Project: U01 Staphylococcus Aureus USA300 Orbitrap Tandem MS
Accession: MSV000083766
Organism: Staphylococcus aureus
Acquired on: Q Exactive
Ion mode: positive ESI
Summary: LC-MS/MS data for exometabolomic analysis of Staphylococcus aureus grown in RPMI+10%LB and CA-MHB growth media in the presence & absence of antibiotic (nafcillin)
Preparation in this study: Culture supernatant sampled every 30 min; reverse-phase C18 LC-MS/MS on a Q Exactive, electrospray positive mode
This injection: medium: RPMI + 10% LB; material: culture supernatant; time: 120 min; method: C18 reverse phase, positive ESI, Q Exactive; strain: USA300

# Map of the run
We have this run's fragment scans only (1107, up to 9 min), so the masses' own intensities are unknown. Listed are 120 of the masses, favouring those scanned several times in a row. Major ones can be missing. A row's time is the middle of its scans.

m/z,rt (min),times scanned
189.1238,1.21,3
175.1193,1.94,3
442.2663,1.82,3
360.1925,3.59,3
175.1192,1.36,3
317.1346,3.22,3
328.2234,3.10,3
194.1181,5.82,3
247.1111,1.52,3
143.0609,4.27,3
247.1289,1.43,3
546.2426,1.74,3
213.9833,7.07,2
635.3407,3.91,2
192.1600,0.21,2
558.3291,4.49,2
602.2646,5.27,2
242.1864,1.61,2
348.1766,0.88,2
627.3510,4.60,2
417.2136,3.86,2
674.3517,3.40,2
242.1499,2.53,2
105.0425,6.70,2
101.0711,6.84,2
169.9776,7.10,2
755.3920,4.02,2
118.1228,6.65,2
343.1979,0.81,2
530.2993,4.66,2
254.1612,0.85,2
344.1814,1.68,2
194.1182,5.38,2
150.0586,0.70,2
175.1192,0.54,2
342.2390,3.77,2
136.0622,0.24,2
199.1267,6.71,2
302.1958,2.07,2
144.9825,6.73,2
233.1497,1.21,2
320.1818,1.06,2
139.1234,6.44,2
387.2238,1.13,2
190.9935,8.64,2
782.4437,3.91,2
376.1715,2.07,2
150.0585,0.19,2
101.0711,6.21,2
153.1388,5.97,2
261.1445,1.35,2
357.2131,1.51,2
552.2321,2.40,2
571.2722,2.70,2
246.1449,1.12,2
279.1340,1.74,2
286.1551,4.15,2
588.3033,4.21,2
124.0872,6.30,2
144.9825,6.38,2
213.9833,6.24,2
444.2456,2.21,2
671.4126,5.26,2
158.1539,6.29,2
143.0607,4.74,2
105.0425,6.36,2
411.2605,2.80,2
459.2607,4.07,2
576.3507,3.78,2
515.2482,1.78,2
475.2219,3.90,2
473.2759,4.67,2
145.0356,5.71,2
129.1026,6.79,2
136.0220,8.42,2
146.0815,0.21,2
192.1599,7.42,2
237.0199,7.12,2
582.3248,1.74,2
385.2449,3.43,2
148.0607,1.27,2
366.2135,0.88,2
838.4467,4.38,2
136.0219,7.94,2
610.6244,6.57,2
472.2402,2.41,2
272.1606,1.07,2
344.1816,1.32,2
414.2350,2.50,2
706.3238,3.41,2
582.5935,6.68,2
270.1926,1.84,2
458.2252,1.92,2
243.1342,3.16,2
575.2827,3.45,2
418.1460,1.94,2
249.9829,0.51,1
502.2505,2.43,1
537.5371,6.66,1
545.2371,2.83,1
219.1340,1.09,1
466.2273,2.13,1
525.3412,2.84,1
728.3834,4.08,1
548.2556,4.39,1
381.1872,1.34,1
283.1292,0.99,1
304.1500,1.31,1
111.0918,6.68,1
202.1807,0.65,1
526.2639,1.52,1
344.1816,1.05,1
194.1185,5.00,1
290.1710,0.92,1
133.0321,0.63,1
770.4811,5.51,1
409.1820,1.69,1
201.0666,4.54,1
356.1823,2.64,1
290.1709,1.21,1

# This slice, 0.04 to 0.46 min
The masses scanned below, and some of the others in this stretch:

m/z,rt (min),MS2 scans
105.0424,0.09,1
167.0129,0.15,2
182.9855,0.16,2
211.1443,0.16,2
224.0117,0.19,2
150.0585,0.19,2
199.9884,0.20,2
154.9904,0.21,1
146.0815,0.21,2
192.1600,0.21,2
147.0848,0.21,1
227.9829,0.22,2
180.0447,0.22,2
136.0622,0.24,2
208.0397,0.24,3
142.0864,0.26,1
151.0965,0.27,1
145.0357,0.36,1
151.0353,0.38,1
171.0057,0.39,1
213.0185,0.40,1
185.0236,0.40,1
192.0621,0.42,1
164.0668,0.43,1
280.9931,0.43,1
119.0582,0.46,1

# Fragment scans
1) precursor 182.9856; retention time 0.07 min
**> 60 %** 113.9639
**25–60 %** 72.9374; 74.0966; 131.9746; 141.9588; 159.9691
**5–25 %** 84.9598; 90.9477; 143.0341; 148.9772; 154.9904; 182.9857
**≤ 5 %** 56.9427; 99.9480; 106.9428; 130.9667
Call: Likely inorganic or metal-containing ion. Estimated probability 0.80.

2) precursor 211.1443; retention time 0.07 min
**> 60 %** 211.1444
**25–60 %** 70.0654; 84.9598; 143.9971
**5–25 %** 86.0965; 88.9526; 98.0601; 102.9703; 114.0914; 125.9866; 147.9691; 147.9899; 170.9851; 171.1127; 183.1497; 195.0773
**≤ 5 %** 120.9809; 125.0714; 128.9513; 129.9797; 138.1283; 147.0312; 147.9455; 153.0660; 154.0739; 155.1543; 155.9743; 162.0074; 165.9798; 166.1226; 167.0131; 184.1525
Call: Tentatively Cyclo(proline-leucine), CC(C)CC1NC(=O)C2CCCN2C1=O or a related isomer (C11H18N2O2, [M+H]+).

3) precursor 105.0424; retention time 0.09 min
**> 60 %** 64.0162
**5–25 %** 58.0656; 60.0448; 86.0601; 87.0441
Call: Fragments with one fitting formula: 60.0448 C2H6NO+.

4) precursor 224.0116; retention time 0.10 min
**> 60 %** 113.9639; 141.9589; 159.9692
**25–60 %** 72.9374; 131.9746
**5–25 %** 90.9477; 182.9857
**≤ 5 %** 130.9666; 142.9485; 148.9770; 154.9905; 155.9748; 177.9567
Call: Likely inorganic or metal-containing ion. Estimated probability 0.80.

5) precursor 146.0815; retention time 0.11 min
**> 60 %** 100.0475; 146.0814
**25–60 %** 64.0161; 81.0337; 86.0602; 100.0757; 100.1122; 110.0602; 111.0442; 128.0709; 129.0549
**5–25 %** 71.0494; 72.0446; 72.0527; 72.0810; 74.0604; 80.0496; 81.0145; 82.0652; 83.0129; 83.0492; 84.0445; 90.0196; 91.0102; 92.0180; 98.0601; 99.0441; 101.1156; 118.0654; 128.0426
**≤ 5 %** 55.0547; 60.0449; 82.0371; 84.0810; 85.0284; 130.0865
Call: Ion formula C6H12NO3+; adduct and structure open. Estimated probability 0.93.
Assigned peaks: m/z 146.0814 C6H12NO3+ precursor; m/z 129.0549 C6H9O3+ (NH3 lost); m/z 128.0709 C6H10NO2+ (H2O lost); m/z 111.0442 C6H7O2+ (H2O + NH3 lost); m/z 110.0602 C6H8NO+ (2 H2O lost); m/z 100.0757 C5H10NO+ (CH2O2 lost); m/z 99.0441 C5H7O2+ (CH5NO lost); m/z 98.0601 C5H8NO+ (CH4O2 lost); m/z 90.0196 C2H4NO3+ (C4H8 lost); m/z 86.0602 C4H8NO+ (C2H4O2 lost); m/z 85.0284 C4H5O2+ (C2H7NO lost); m/z 84.0810 C5H10N+ (CH2O3 lost); m/z 84.0445 C4H6NO+ (C2H6O2 lost); m/z 83.0492 C5H7O+ (CH5NO2 lost); m/z 83.0129 C4H3O2+; m/z 82.0652 C5H8N+ (CH2O2 + H2O lost); m/z 81.0337 C5H5O+; m/z 80.0496 C5H6N+; m/z 74.0604 C3H8NO+ (C3H4O2 lost); m/z 72.0810 C4H10N+ (C2H2O3 lost); m/z 72.0446 C3H6NO+ (C3H6O2 lost); m/z 71.0494 C4H7O+ (C2H5NO2 lost); m/z 60.0449 C2H6NO+ (C4H6O2 lost); m/z 55.0547 C4H7+ (C2H5NO3 lost)

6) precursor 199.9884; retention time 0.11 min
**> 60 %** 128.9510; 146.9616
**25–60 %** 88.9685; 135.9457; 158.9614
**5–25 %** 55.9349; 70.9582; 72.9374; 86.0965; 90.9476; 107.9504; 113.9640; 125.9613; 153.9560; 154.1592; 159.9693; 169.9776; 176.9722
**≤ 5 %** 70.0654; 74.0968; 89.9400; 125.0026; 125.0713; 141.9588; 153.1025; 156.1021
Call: Likely inorganic or metal-containing ion. Estimated probability 0.80.

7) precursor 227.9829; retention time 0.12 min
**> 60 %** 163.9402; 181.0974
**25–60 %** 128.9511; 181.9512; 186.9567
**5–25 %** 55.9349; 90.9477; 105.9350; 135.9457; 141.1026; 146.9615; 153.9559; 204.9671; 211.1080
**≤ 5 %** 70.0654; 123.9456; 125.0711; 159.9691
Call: Likely inorganic or metal-containing ion. Estimated probability 0.80.

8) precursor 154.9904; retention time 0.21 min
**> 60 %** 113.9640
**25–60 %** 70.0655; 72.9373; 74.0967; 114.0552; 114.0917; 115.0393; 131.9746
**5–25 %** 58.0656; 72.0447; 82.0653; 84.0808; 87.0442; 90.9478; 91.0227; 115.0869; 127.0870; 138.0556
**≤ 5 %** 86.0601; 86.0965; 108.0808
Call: Probably not a sample metabolite as such: iron adduct ion, FeC4H7N2O+. Estimated probability 0.87.

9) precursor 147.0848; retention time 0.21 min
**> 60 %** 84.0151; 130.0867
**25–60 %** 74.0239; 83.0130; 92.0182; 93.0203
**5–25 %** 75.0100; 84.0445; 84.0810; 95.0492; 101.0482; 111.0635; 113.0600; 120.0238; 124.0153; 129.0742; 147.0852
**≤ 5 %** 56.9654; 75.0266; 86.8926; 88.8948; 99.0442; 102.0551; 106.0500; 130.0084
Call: Unassigned.

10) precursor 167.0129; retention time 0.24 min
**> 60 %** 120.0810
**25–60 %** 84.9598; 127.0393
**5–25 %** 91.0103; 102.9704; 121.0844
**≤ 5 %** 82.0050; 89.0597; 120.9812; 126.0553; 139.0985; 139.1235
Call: Probably not a sample metabolite as such: calcium adduct ion, CaC5H7N2O2+. A better scan would help confirm this. Estimated probability 0.84.

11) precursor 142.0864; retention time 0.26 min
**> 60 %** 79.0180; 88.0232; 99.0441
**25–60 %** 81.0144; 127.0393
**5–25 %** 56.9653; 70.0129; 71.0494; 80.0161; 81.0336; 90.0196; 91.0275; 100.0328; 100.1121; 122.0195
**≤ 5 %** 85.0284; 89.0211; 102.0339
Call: Tentative composition C7H12NO2+. This spectrum alone may not be enough to confirm it. Estimated probability 0.64.
Assigned peaks: m/z 99.0441 C5H7O2+ (C2H5N lost); m/z 85.0284 C4H5O2+ (C3H7N lost); m/z 81.0336 C5H5O+ (C2H7NO lost); m/z 79.0180 C5H3O+; m/z 71.0494 C4H7O+ (C3H5NO lost)

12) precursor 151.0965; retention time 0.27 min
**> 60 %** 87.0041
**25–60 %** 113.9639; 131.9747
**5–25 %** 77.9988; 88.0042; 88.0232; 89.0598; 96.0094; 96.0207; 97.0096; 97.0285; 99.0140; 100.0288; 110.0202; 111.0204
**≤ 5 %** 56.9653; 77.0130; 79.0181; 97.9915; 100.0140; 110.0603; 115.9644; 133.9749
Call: Tentative composition C6H15O4+. Some main peaks are unassigned, so the spectrum may be mixed.

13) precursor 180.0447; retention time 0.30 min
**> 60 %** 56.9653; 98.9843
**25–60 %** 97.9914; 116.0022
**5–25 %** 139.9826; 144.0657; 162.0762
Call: Probably not a sample metabolite as such: calcium adduct ion, CaC6H10N3O+. Estimated probability 0.73.

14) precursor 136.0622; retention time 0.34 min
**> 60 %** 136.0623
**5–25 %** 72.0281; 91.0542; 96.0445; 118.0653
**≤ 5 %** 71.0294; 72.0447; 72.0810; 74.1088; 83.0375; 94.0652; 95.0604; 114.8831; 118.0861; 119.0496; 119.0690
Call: Tentative composition C5H6N5+.

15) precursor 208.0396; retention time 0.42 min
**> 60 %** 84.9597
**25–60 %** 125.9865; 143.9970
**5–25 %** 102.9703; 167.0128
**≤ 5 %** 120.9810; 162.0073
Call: Probably not a sample metabolite as such: calcium adduct ion, CaC7H10N3O2+. Estimated probability 0.80.

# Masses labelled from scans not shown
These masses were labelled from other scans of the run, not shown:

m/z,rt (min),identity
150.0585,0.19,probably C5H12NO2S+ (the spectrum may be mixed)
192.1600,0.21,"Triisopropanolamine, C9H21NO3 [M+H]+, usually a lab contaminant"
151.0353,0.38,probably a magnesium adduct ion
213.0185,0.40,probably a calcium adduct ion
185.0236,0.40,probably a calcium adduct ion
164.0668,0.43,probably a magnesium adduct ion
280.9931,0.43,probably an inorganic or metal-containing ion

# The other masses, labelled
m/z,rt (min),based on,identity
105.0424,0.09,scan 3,no label
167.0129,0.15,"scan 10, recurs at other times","probably a calcium adduct ion (perhaps background, or a peak's tail)"
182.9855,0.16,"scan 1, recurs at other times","probably an inorganic or metal-containing ion (perhaps background, or a peak's tail)"
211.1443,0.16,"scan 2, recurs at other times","tentatively Cyclo(proline-leucine) or an isomer, C11H18N2O2 [M+H]+ (perhaps background, or a peak's tail)"
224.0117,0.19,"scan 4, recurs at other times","probably an inorganic or metal-containing ion (perhaps background, or a peak's tail)"
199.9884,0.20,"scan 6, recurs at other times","probably an inorganic or metal-containing ion (perhaps background, or a peak's tail)"
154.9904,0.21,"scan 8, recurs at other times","probably an iron adduct ion (perhaps background, or a peak's tail)"
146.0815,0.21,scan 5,C6H12NO3+
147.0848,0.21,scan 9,no label
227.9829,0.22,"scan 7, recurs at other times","probably an inorganic or metal-containing ion (perhaps background, or a peak's tail)"
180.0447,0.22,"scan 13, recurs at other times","probably a calcium adduct ion (perhaps background, or a peak's tail)"
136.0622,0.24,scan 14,tentatively C5H6N5+
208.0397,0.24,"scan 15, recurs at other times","probably a calcium adduct ion (perhaps background, or a peak's tail)"
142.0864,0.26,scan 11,tentatively C7H12NO2+
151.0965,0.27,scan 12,tentatively C6H15O4+ (the spectrum may be mixed)
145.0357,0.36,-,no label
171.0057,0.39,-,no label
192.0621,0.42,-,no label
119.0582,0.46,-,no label